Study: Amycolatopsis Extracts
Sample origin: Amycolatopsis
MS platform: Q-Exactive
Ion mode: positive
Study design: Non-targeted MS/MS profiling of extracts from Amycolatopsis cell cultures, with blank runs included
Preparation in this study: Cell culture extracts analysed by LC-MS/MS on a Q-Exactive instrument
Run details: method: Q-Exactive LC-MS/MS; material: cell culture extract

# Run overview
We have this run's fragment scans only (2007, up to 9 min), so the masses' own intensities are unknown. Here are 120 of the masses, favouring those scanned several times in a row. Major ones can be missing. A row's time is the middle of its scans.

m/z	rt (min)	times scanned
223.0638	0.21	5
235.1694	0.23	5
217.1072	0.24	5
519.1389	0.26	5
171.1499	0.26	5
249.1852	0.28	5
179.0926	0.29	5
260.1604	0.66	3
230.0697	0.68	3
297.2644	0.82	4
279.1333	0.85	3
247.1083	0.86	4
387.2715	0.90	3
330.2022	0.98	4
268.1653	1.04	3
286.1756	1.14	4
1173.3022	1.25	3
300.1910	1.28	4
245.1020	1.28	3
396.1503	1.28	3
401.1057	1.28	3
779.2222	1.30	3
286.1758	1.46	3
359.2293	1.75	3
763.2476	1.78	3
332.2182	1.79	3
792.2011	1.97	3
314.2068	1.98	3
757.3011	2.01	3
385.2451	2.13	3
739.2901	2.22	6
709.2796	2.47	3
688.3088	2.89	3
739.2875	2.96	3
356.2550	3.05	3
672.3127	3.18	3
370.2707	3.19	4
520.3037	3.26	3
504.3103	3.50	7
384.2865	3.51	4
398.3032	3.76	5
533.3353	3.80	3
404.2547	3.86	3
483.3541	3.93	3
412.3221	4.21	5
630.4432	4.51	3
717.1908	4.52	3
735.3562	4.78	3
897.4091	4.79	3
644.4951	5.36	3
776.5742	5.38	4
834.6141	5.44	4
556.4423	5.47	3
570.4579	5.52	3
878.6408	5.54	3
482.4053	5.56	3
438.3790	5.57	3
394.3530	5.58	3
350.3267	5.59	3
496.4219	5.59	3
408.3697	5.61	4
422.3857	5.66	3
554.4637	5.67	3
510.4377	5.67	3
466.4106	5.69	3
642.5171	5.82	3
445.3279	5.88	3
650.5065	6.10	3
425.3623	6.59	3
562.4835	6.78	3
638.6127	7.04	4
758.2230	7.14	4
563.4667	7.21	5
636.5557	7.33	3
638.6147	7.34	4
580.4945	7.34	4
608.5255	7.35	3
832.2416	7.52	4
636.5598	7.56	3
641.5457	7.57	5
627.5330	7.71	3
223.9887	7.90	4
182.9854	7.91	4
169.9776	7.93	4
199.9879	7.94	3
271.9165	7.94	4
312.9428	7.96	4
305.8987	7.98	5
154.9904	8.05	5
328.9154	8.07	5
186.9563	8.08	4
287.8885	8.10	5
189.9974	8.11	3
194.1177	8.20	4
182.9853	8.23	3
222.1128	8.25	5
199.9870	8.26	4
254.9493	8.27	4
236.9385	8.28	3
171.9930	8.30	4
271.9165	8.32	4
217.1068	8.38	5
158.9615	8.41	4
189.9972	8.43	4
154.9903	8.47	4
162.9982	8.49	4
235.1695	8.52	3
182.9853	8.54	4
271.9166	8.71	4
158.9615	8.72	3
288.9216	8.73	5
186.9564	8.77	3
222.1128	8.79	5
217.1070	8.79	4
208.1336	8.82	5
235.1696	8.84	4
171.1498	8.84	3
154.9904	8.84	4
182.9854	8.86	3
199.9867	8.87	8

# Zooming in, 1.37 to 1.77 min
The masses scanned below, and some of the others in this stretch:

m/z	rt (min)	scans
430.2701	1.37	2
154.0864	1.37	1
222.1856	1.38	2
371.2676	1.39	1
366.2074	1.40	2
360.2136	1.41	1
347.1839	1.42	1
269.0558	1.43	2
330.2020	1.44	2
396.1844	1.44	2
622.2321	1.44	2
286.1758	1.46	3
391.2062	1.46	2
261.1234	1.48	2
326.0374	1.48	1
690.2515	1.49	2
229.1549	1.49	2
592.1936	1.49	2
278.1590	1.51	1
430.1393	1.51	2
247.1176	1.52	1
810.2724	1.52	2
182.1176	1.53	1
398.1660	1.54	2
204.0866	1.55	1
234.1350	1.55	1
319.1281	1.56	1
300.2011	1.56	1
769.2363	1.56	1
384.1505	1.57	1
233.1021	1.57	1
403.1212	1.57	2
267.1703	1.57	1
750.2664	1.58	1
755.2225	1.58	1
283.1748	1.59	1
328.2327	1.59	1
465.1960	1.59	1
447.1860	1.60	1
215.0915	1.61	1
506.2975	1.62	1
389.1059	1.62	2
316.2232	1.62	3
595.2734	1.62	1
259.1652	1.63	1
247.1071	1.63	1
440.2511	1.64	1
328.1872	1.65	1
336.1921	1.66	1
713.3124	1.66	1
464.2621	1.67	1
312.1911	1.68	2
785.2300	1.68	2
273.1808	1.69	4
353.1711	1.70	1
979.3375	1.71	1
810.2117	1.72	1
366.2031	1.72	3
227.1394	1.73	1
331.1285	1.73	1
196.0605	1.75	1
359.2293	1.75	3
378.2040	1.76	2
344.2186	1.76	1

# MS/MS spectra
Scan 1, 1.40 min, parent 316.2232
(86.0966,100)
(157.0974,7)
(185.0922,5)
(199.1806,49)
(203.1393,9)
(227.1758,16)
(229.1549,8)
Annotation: Ion C15H30N3O4+, likely [M+H]+ of C15H29N3O4; structure open. Likely class: Polypeptides.
Candidates for C15H29N3O4 [M+H]+, with the chance of each: 0.09 Ile-Ile-Ala, CCC(C)C(N)C(=O)NC(C(=O)NC(C)C(=O)O)C(C)CC; 0.06 Leu-Leu-Ala, CC(C)CC(N)C(=O)NC(CC(C)C)C(=O)NC(C)C(=O)O; 0.06 Ile-Leu-Ala, CCC(C)C(N)C(=O)NC(CC(C)C)C(=O)NC(C)C(=O)O; 0.05 Leu-Ile-Ala, CCC(C)C(NC(=O)C(N)CC(C)C)C(=O)NC(C)C(=O)O; 0.74 something else
Peak formulas, by exact mass: m/z 229.1549 C11H21N2O3+ (C4H9NO lost); m/z 227.1758 C12H23N2O2+ (C3H7NO2 lost); m/z 203.1393 C9H19N2O3+; m/z 199.1806 C11H23N2O+; m/z 185.0922 C8H13N2O3+; m/z 157.0974 C7H13N2O2+; m/z 86.0966 C5H12N+

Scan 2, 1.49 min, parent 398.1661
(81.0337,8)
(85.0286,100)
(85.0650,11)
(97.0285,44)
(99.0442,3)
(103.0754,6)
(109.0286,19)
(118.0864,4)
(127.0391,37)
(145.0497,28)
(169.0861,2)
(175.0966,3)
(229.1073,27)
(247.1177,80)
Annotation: Ion C15H28NO11+, likely [M+NH4]+ of C15H24O11; structure open.
Peak formulas, by exact mass: m/z 247.1177 C11H19O6+; m/z 229.1073 C11H17O5+; m/z 145.0497 C6H9O4+; m/z 127.0391 C6H7O3+; m/z 109.0286 C6H5O2+; m/z 103.0754 C5H11O2+; m/z 97.0285 C5H5O2+; m/z 85.0650 C5H9O+; m/z 85.0286 C4H5O2+; m/z 81.0337 C5H5O+

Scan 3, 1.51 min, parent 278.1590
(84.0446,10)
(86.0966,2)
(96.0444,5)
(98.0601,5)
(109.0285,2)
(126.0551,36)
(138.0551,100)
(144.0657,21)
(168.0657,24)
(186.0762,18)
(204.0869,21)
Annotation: Ion C12H24NO6+, likely [M+H]+ of C12H23NO6; structure open. Likely class: Organooxygen compounds.
Candidates for C12H23NO6 [M+H]+, with the chance of each: 0.07 CCCCOC1OC(CO)C(O)C(O)C1NC(C)=O; 0.06 CCC(C)OC1OC(CO)C(O)C(O)C1NC(C)=O; 0.87 something else
Peak formulas, by exact mass: m/z 204.0869 C8H14NO5+ (C4H10O lost); m/z 144.0657 C6H10NO3+; m/z 138.0551 C7H8NO2+; m/z 126.0551 C6H8NO2+; m/z 98.0601 C5H8NO+; m/z 96.0444 C5H6NO+; m/z 84.0446 C4H6NO+

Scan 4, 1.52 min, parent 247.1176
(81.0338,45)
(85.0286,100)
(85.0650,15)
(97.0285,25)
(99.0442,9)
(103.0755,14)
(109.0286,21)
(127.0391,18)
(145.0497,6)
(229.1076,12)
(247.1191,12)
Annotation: Composition C11H19O6+; not identified further.
Peak formulas, by exact mass: m/z 247.1191 C11H19O6+ precursor; m/z 229.1076 C11H17O5+ (H2O lost); m/z 145.0497 C6H9O4+; m/z 127.0391 C6H7O3+; m/z 109.0286 C6H5O2+; m/z 103.0755 C5H11O2+; m/z 99.0442 C5H7O2+; m/z 97.0285 C5H5O2+; m/z 85.0650 C5H9O+; m/z 85.0286 C4H5O2+; m/z 81.0338 C5H5O+

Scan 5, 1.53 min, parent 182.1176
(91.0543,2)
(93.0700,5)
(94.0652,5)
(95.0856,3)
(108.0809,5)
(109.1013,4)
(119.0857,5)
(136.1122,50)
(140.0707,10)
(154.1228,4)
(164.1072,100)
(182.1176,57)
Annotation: Ion C10H16NO2+, likely [M+H]+ of C10H15NO2; structure open.
Peak formulas, by exact mass: m/z 182.1176 C10H16NO2+ precursor; m/z 164.1072 C10H14NO+ (H2O lost); m/z 154.1228 C9H16NO+ (CO lost); m/z 140.0707 C7H10NO2+ (C3H6 lost); m/z 136.1122 C9H14N+ (CH2O2 lost); m/z 119.0857 C9H11+ (CH5NO2 lost); m/z 108.0809 C7H10N+ (C3H6O2 lost); m/z 94.0652 C6H8N+ (C4H8O2 lost); m/z 93.0700 C7H9+ (C3H7NO2 lost)

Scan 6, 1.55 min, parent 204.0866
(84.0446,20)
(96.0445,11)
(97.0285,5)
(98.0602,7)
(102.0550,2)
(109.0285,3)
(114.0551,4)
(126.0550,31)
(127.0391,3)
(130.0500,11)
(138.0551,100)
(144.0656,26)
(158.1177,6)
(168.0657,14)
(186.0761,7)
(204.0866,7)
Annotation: Composition C8H14NO5+; not identified further. Likely class: Organooxygen compounds.
Peak formulas, by exact mass: m/z 204.0866 C8H14NO5+ precursor; m/z 186.0761 C8H12NO4+ (H2O lost); m/z 168.0657 C8H10NO3+ (2 H2O lost); m/z 144.0656 C6H10NO3+ (C2H4O2 lost); m/z 138.0551 C7H8NO2+; m/z 130.0500 C5H8NO3+ (C3H6O2 lost); m/z 126.0550 C6H8NO2+ (C2H6O3 lost); m/z 98.0602 C5H8NO+; m/z 97.0285 C5H5O2+; m/z 96.0445 C5H6NO+; m/z 84.0446 C4H6NO+

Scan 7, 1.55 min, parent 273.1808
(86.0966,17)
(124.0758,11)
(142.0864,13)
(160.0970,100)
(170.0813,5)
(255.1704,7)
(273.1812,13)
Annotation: Ion C13H25N2O4+, likely [M+H]+ of C13H24N2O4; structure open. Likely class: Carboxylic acids and derivatives.
Candidates for C13H24N2O4 [M+H]+, with the chance of each: 0.14 CC(C)CC(N)C(=O)N1CCCC1C(O)CC(=O)O (in silico); 0.05 CCC(C)C(N)C(=O)N1CCCC1C(O)CC(=O)O (in silico); 0.81 something else
Peak formulas, by exact mass: m/z 273.1812 C13H25N2O4+ precursor; m/z 255.1704 C13H23N2O3+ (H2O lost); m/z 170.0813 C8H12NO3+; m/z 160.0970 C7H14NO3+; m/z 142.0864 C7H12NO2+; m/z 124.0758 C7H10NO+; m/z 86.0966 C5H12N+

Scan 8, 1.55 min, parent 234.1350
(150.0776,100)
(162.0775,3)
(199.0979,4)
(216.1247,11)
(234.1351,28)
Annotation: Ion C11H16N5O+, likely [M+H]+ of C11H15N5O; structure open. Likely class: Imidazopyrimidines.
Peak formulas, by exact mass: m/z 234.1351 C11H16N5O+ precursor; m/z 216.1247 C11H14N5+ (H2O lost); m/z 199.0979 C11H11N4+ (H2O + NH3 lost); m/z 150.0776 C6H8N5+ (C5H8O lost)

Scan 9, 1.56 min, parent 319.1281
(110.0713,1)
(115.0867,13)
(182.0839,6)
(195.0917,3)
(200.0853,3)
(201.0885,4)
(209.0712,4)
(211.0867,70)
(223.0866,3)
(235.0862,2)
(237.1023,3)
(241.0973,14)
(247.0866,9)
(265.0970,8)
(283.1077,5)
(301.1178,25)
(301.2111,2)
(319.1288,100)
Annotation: Ion C16H19N2O5+, likely [M+H]+ of C16H18N2O5; structure open.
Candidates for C16H18N2O5 [M+H]+, with the chance of each: 0.16 1-(1H-perimidin-2-yl)pentane-1,2,3,4,5-pentol, OCC(O)C(O)C(O)C(O)C1=Nc2cccc3cccc(c23)N1; 0.13 1-(9H-pyrido[3,4-b]indol-1-yl)pentane-1,2,3,4,5-pentol, OCC(O)C(O)C(O)C(O)c1nccc2c1[nH]c1ccccc12 (in silico); 0.13 1-(1H-benzo[f]benzimidazol-2-yl)pentane-1,2,3,4,5-pentol, OCC(O)C(O)C(O)C(O)c1nc2cc3ccccc3cc2[nH]1; 0.06 OCc1cc2c([nH]c3ccccc32)c(C(O)C(O)C(O)CO)n1; 0.52 something else
Peak formulas, by exact mass: m/z 319.1288 C16H19N2O5+ precursor; m/z 301.1178 C16H17N2O4+ (H2O lost); m/z 283.1077 C16H15N2O3+ (2 H2O lost); m/z 265.0970 C16H13N2O2+ (3 H2O lost); m/z 247.0866 C16H11N2O+; m/z 241.0973 C14H13N2O2+ (C2H6O3 lost); m/z 211.0867 C13H11N2O+; m/z 209.0712 C13H9N2O+; m/z 195.0917 C13H11N2+; m/z 115.0867 C5H11N2O+

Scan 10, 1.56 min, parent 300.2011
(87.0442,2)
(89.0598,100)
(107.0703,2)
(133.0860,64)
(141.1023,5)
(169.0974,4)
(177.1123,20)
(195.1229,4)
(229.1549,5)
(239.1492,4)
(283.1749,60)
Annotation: Hexaethylene glycol, OCCOCCOCCOCCOCCOCCO; C12H26O7, [M+NH4]+. No standard was run. Likely class: Organooxygen compounds.
Candidates for C12H26O7 [M+NH4]+, with the chance of each: 0.94 Hexaethylene glycol, OCCOCCOCCOCCOCCOCCO; 0.06 something else
Peak formulas, by exact mass: m/z 283.1749 C12H27O7+ (NH3 lost); m/z 239.1492 C10H23O6+ (*OCCOCCOCCOCCOCCO); m/z 195.1229 C8H19O5+ (*OCCOCCOCCOCCO); m/z 133.0860 C6H13O3+ (*CCOCCOCCO); m/z 89.0598 C4H9O2+ (*CCOCCO)

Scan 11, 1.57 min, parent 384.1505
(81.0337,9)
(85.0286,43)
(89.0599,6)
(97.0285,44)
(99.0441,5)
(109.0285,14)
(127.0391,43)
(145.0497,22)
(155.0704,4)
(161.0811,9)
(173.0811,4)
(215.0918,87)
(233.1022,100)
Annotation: Composition C14H26NO11+; not identified further.
Peak formulas, by exact mass: m/z 233.1022 C10H17O6+; m/z 215.0918 C10H15O5+; m/z 161.0811 C7H13O4+; m/z 155.0704 C8H11O3+; m/z 145.0497 C6H9O4+; m/z 127.0391 C6H7O3+; m/z 109.0285 C6H5O2+; m/z 99.0441 C5H7O2+; m/z 97.0285 C5H5O2+; m/z 89.0599 C4H9O2+; m/z 85.0286 C4H5O2+; m/z 81.0337 C5H5O+

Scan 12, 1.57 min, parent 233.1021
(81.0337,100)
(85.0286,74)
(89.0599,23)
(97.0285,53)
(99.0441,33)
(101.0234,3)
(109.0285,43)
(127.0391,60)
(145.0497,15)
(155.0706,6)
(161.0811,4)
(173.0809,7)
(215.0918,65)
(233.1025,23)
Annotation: Composition C10H17O6+; not identified further.
Peak formulas, by exact mass: m/z 233.1025 C10H17O6+ precursor; m/z 215.0918 C10H15O5+ (H2O lost); m/z 173.0809 C8H13O4+ (C2H4O2 lost); m/z 155.0706 C8H11O3+ (C2H6O3 lost); m/z 145.0497 C6H9O4+ (C4H8O2 lost); m/z 127.0391 C6H7O3+; m/z 109.0285 C6H5O2+; m/z 99.0441 C5H7O2+; m/z 97.0285 C5H5O2+; m/z 89.0599 C4H9O2+; m/z 85.0286 C4H5O2+; m/z 81.0337 C5H5O+

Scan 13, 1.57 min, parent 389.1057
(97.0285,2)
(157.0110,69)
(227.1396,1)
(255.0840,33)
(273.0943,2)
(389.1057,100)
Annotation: Composition C14H22NaO11+; not identified further. Another ion of the same compound would help confirm this.
Peak formulas, by exact mass: m/z 389.1057 C14H22NaO11+ precursor; m/z 255.0840 C10H16NaO6+; m/z 157.0110 C4H6NaO5+

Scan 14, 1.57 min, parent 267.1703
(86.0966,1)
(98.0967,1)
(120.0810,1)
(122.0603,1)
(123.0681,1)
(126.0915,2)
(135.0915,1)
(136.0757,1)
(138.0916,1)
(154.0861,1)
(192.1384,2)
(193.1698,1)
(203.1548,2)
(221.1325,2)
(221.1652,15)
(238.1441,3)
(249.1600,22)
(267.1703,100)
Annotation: Ion C14H23N2O3+, likely [M+H]+ of C14H22N2O3; structure open.
Peak formulas, by exact mass: m/z 267.1703 C14H23N2O3+ precursor; m/z 249.1600 C14H21N2O2+ (H2O lost); m/z 238.1441 C13H20NO3+ (CH3N lost); m/z 221.1652 C13H21N2O+ (CH2O2 lost); m/z 203.1548 C13H19N2+ (CH2O2 + H2O lost); m/z 192.1384 C12H18NO+ (C2H5NO2 lost); m/z 138.0916 C8H12NO+; m/z 136.0757 C8H10NO+; m/z 126.0915 C7H12NO+; m/z 122.0603 C7H8NO+; m/z 98.0967 C6H12N+

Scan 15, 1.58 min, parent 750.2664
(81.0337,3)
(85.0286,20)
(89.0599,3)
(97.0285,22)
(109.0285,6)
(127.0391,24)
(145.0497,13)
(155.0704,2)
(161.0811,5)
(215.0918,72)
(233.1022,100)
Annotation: Candidate ion formulas, none certain: C28H48NO22+, score 0.82. Assuming C28H48NO22+: assigned product ions: 233.1022 C10H17O6+, 215.0918 C10H15O5+, 161.0811 C7H13O4+, 145.0497 C6H9O4+, 127.0391 C6H7O3+, 109.0285 C6H5O2+, 97.0285 C5H5O2+, 85.0286 C4H5O2+.

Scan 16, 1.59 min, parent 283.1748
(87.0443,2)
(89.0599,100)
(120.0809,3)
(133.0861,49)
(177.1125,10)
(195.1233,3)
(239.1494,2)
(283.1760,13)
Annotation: Elutes with scan 10, and the two masses fit one molecule, C12H26O7, as [M+NH4]+ there and [M+H]+ here. Level 2: Hexaethylene glycol | C12H26O7 | [M+H]+ | OCCOCCOCCOCCOCCOCCO. Belongs to Organic oxygen compounds > Organooxygen compounds.
Peak formulas, by exact mass: m/z 283.1760 C12H27O7+ precursor; m/z 239.1494 C10H23O6+ (C2H4O lost); m/z 195.1233 C8H19O5+ (*OCCOCCOCCOCCO); m/z 177.1125 C8H17O4+ (*CCOCCOCCOCCO); m/z 133.0861 C6H13O3+ (*CCOCCOCCO); m/z 89.0599 C4H9O2+ (*CCOCCO); m/z 87.0443 C4H7O2+

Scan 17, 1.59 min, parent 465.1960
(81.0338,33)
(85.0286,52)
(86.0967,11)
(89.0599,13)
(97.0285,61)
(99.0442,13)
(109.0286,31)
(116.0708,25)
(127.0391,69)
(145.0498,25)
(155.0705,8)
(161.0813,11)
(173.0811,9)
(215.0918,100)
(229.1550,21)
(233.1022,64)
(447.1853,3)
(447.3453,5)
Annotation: The ion at 233.1022 would be the monomer if this is a proton-bound dimer. Small ions: 116.0708 C5H10NO2+, 89.0599 C4H9O2+, 86.0967 C5H12N+, 85.0286 C4H5O2+, 81.0338 C5H5O+.

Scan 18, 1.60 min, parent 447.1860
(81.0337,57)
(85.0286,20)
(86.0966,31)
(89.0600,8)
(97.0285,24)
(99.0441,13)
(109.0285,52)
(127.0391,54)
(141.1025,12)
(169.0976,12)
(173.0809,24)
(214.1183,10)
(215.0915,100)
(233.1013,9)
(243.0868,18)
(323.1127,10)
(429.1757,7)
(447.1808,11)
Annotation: Small ions: 141.1025 C7H13N2O+, 89.0600 C4H9O2+, 86.0966 C5H12N+, 85.0286 C4H5O2+, 81.0337 C5H5O+. Commonly read as 86.0966 (leucine or isoleucine immonium), though other structures fit. Candidate ion formulas, none certain: C21H27N4O7+, score 0.09.

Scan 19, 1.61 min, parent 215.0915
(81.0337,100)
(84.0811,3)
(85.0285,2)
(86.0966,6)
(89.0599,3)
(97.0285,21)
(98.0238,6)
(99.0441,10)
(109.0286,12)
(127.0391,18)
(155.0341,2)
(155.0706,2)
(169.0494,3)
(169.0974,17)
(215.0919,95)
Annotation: Composition C10H15O5+; not identified further.
Peak formulas, by exact mass: m/z 215.0919 C10H15O5+ precursor; m/z 127.0391 C6H7O3+ (C4H8O2 lost); m/z 109.0286 C6H5O2+; m/z 99.0441 C5H7O2+; m/z 97.0285 C5H5O2+; m/z 81.0337 C5H5O+

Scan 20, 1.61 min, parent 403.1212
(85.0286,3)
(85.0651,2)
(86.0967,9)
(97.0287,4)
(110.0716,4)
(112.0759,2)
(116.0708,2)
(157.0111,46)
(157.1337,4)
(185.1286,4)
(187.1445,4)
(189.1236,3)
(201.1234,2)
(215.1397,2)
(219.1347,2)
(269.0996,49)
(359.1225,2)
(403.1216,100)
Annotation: Elutes with scan 2, and the two masses fit one molecule, C15H24O11, as [M+NH4]+ there and [M+Na]+ here. Without that clue: Small ions: 97.0287 C5H5O2+, 86.0967 C5H12N+, 85.0286 C4H5O2+. Commonly read as 86.0967 (leucine or isoleucine immonium), though other structures fit.

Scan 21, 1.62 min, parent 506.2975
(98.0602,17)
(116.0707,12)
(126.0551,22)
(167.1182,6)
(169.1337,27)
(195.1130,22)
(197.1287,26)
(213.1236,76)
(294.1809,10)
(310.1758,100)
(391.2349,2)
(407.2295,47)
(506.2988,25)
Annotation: Ion C25H40N5O6+, likely [M+H]+ of C25H39N5O6; structure open. Likely class: Polypeptides.
Candidates for C25H39N5O6 [M+H]+, with the chance of each: 0.20 CC(C)C(N)C(=O)N1CCCC1C(=O)N1CCCC1C(=O)N1CCCC1C(=O)N1CCCC1C(=O)O (in silico); 0.80 something else
Peak formulas, by exact mass: m/z 506.2988 C25H40N5O6+ precursor; m/z 407.2295 C20H31N4O5+ (C5H9NO lost); m/z 310.1758 C15H24N3O4+; m/z 294.1809 C15H24N3O3+; m/z 213.1236 C10H17N2O3+; m/z 197.1287 C10H17N2O2+; m/z 195.1130 C10H15N2O2+; m/z 169.1337 C9H17N2O+; m/z 167.1182 C9H15N2O+; m/z 126.0551 C6H8NO2+; m/z 116.0707 C5H10NO2+; m/z 98.0602 C5H8NO+

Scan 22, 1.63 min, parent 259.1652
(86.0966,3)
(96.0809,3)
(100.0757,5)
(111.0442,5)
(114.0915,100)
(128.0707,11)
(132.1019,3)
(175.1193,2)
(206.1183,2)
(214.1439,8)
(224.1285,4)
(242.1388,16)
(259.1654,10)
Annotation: Ion C12H23N2O4+, likely [M+H]+ of C12H22N2O4; structure open. Likely class: Fatty Acyls.
Candidates for C12H22N2O4 [M+H]+, with the chance of each: 0.11 NC(=O)CCCCC(=O)NCCCCCC(=O)O (in silico); 0.89 something else
Peak formulas, by exact mass: m/z 259.1654 C12H23N2O4+ precursor; m/z 242.1388 C12H20NO4+ (NH3 lost); m/z 224.1285 C12H18NO3+ (H2O + NH3 lost); m/z 214.1439 C11H20NO3+ (CH3NO lost); m/z 128.0707 C6H10NO2+; m/z 114.0915 C6H12NO+; m/z 111.0442 C6H7O2+; m/z 100.0757 C5H10NO+

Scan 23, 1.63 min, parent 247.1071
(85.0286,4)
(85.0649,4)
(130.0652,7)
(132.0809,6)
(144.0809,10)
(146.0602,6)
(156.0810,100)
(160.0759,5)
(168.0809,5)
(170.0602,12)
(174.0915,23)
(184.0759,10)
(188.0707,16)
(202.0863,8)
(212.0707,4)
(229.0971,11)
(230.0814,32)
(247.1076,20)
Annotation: Ion C13H15N2O3+, likely [M+H]+ of C13H14N2O3; structure open.
Candidates for C13H14N2O3 [M+H]+, with the chance of each: 0.43 O=C(O)C1Cc2c([nH]c3ccccc23)C(CO)N1; 0.04 2-amino-5-(1H-indol-3-yl)-4-oxopentanoic acid, NC(CC(=O)Cc1c[nH]c2ccccc12)C(=O)O; 0.53 something else
Peak formulas, by exact mass: m/z 247.1076 C13H15N2O3+ precursor; m/z 230.0814 C13H12NO3+ (NH3 lost); m/z 229.0971 C13H13N2O2+ (H2O lost); m/z 212.0707 C13H10NO2+ (H2O + NH3 lost); m/z 202.0863 C12H12NO2+ (CH3NO lost); m/z 188.0707 C11H10NO2+ (C2H5NO lost); m/z 184.0759 C12H10NO+ (CH5NO2 lost); m/z 174.0915 C11H12NO+ (C2H3NO2 lost); m/z 170.0602 C11H8NO+ (C2H7NO2 lost); m/z 168.0809 C12H10N+ (CH5NO3 lost); m/z 160.0759 C10H10NO+ (C3H5NO2 lost); m/z 156.0810 C11H10N+ (C2H5NO3 lost); m/z 146.0602 C9H8NO+; m/z 144.0809 C10H10N+; m/z 132.0809 C9H10N+; m/z 130.0652 C9H8N+; m/z 85.0649 C5H9O+

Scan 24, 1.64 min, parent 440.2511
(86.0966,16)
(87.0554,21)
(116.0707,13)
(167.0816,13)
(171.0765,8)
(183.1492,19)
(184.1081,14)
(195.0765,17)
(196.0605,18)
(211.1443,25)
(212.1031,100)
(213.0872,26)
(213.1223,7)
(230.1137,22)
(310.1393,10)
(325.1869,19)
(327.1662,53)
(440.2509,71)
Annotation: Ion C20H34N5O6+, likely [M+H]+ of C20H33N5O6; structure open.
Candidates for C20H33N5O6 [M+H]+, with the chance of each: 0.06 CC(C)CC(N)C(=O)N1CCCC1C(=O)NC(CC(N)=O)C(=O)N1CCCC1C(=O)O (in silico); 0.04 CCC(C)C(N)C(=O)N1CCCC1C(=O)NC(CC(N)=O)C(=O)N1CCCC1C(=O)O (in silico); 0.90 something else
Peak formulas, by exact mass: m/z 440.2509 C20H34N5O6+ precursor; m/z 327.1662 C14H23N4O5+; m/z 325.1869 C15H25N4O4+; m/z 310.1393 C14H20N3O5+; m/z 230.1137 C9H16N3O4+; m/z 213.0872 C9H13N2O4+; m/z 212.1031 C9H14N3O3+; m/z 211.1443 C11H19N2O2+; m/z 196.0605 C9H10NO4+; m/z 195.0765 C9H11N2O3+; m/z 184.1081 C8H14N3O2+; m/z 183.1492 C10H19N2O+; m/z 171.0765 C7H11N2O3+; m/z 167.0816 C8H11N2O2+; m/z 116.0707 C5H10NO2+; m/z 87.0554 C3H7N2O+; m/z 86.0966 C5H12N+

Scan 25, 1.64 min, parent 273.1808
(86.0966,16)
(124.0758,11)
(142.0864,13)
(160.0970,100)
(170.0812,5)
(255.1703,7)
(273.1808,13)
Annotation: Ion C13H25N2O4+, likely [M+H]+ of C13H24N2O4; structure open. Likely class: Carboxylic acids and derivatives.
Candidates for C13H24N2O4 [M+H]+, with the chance of each: 0.14 CC(C)CC(N)C(=O)N1CCCC1C(O)CC(=O)O (in silico); 0.05 CCC(C)C(N)C(=O)N1CCCC1C(O)CC(=O)O (in silico); 0.81 something else
Peak formulas, by exact mass: m/z 273.1808 C13H25N2O4+ precursor; m/z 255.1703 C13H23N2O3+ (H2O lost); m/z 170.0812 C8H12NO3+; m/z 160.0970 C7H14NO3+; m/z 142.0864 C7H12NO2+; m/z 124.0758 C7H10NO+; m/z 86.0966 C5H12N+

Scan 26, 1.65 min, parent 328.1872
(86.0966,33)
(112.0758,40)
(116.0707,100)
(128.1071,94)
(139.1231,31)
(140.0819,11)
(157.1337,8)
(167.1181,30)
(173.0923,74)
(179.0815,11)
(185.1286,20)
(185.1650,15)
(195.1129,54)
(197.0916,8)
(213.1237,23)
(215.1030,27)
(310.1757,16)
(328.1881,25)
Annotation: Ion C15H26N3O5+, likely [M+H]+ of C15H25N3O5; structure open.
Peak formulas, by exact mass: m/z 328.1881 C15H26N3O5+ precursor; m/z 310.1757 C15H24N3O4+ (H2O lost); m/z 215.1030 C9H15N2O4+; m/z 213.1237 C10H17N2O3+; m/z 197.0916 C9H13N2O3+; m/z 195.1129 C10H15N2O2+; m/z 185.1650 C10H21N2O+; m/z 185.1286 C9H17N2O2+; m/z 179.0815 C9H11N2O2+; m/z 173.0923 C7H13N2O3+; m/z 167.1181 C9H15N2O+; m/z 157.1337 C8H17N2O+; m/z 140.0819 C6H10N3O+; m/z 139.1231 C8H15N2+; m/z 128.1071 C7H14NO+; m/z 116.0707 C5H10NO2+; m/z 112.0758 C6H10NO+; m/z 86.0966 C5H12N+

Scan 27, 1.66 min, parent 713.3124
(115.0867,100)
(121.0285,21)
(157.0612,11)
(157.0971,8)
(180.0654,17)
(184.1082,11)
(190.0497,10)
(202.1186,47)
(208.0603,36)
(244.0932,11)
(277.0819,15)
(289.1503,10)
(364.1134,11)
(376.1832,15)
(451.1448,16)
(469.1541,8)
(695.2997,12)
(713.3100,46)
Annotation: Losses from the precursor: H2O to 695.2997. Small ions: 115.0867 C5H11N2O+.

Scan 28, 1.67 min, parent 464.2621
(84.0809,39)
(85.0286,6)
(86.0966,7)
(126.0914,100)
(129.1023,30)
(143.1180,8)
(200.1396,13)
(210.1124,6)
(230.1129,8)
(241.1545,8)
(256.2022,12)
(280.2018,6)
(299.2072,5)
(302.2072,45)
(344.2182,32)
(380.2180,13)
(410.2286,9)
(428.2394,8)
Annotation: Small ions: 86.0966 C5H12N+, 85.0286 C4H5O2+, 84.0809 C5H10N+. Commonly read as 84.0809 (lysine or pipecolate immonium), though other structures fit.

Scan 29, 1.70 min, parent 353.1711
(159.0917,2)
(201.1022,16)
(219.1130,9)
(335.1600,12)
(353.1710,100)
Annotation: Ion C17H25N2O6+, likely [M+H]+ of C17H24N2O6; structure open.
Peak formulas, by exact mass: m/z 353.1710 C17H25N2O6+ precursor; m/z 335.1600 C17H23N2O5+ (H2O lost); m/z 219.1130 C12H15N2O2+; m/z 201.1022 C12H13N2O+; m/z 159.0917 C10H11N2+

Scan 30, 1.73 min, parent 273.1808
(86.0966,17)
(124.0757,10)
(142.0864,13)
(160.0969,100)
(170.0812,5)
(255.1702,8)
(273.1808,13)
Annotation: Ion C13H25N2O4+, likely [M+H]+ of C13H24N2O4; structure open. Likely class: Carboxylic acids and derivatives.
Candidates for C13H24N2O4 [M+H]+, with the chance of each: 0.14 CC(C)CC(N)C(=O)N1CCCC1C(O)CC(=O)O (in silico); 0.05 CCC(C)C(N)C(=O)N1CCCC1C(O)CC(=O)O (in silico); 0.81 something else
Peak formulas, by exact mass: m/z 273.1808 C13H25N2O4+ precursor; m/z 255.1702 C13H23N2O3+ (H2O lost); m/z 170.0812 C8H12NO3+; m/z 160.0969 C7H14NO3+; m/z 142.0864 C7H12NO2+; m/z 124.0757 C7H10NO+; m/z 86.0966 C5H12N+

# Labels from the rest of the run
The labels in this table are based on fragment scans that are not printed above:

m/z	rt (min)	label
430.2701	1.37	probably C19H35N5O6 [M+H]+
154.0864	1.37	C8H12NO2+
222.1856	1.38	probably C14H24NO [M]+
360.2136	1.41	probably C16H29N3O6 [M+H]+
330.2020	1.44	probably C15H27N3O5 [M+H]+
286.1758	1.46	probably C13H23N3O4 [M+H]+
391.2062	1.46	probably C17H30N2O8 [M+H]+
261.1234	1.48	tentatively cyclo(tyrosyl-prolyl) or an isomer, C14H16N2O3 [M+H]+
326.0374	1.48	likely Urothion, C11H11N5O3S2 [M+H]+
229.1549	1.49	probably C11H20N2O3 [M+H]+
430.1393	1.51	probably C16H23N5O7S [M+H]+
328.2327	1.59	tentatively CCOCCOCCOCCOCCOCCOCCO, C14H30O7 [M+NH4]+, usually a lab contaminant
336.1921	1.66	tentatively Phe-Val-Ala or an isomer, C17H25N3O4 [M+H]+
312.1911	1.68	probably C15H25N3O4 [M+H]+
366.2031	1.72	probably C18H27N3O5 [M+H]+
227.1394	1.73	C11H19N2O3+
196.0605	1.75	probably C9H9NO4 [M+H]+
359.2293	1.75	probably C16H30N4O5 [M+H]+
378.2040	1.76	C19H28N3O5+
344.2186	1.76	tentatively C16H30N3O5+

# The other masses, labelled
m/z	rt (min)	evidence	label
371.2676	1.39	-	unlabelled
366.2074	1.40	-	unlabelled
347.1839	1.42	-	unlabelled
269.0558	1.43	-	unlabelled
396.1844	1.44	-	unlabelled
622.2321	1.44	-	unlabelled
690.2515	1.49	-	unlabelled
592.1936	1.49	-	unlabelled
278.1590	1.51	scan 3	probably C12H23NO6 [M+H]+
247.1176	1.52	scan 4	C11H19O6+
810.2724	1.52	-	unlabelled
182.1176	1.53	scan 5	probably C10H15NO2 [M+H]+
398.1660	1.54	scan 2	probably C15H24O11 [M+NH4]+
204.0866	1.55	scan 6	C8H14NO5+
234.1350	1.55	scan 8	probably C11H15N5O [M+H]+
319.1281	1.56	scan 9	probably C16H18N2O5 [M+H]+
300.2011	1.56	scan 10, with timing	probably [M+NH4]+ of the molecule that gives 283.1748 (putatively Hexaethylene glycol), usually a lab contaminant
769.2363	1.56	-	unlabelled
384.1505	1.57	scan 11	C14H26NO11+
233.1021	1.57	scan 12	C10H17O6+
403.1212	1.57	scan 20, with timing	probably [M+Na]+ of the molecule that gives 398.1660 (C15H24O11)
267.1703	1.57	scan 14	probably C14H22N2O3 [M+H]+
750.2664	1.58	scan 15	unlabelled
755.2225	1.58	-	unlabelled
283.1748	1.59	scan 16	putatively Hexaethylene glycol, C12H26O7 [M+H]+, usually a lab contaminant
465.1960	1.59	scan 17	unlabelled
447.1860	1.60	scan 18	unlabelled
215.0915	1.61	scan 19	C10H15O5+
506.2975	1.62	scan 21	probably C25H39N5O6 [M+H]+
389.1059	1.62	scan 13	probably C14H22NaO11+
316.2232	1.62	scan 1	probably C15H29N3O4 [M+H]+
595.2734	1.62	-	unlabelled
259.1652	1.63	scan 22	probably C12H22N2O4 [M+H]+
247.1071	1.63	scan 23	probably C13H14N2O3 [M+H]+
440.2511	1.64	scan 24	probably C20H33N5O6 [M+H]+
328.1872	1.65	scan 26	probably C15H25N3O5 [M+H]+
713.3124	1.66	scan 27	unlabelled
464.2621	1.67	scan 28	unlabelled
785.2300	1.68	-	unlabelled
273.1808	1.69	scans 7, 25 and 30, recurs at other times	probably C13H24N2O4 [M+H]+ (perhaps background, or a peak's tail)
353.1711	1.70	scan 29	probably C17H24N2O6 [M+H]+
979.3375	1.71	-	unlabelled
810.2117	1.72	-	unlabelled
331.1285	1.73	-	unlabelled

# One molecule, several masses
- At 1.54 min, 2 masses probably come from one molecule, C15H24O11: 398.1660 [M+NH4]+ and 403.1212 [M+Na]+.
- At 1.59 min, 2 masses probably come from one molecule, putatively Hexaethylene glycol (C12H26O7), usually a lab contaminant: 283.1748 [M+H]+ and 300.2011 [M+NH4]+.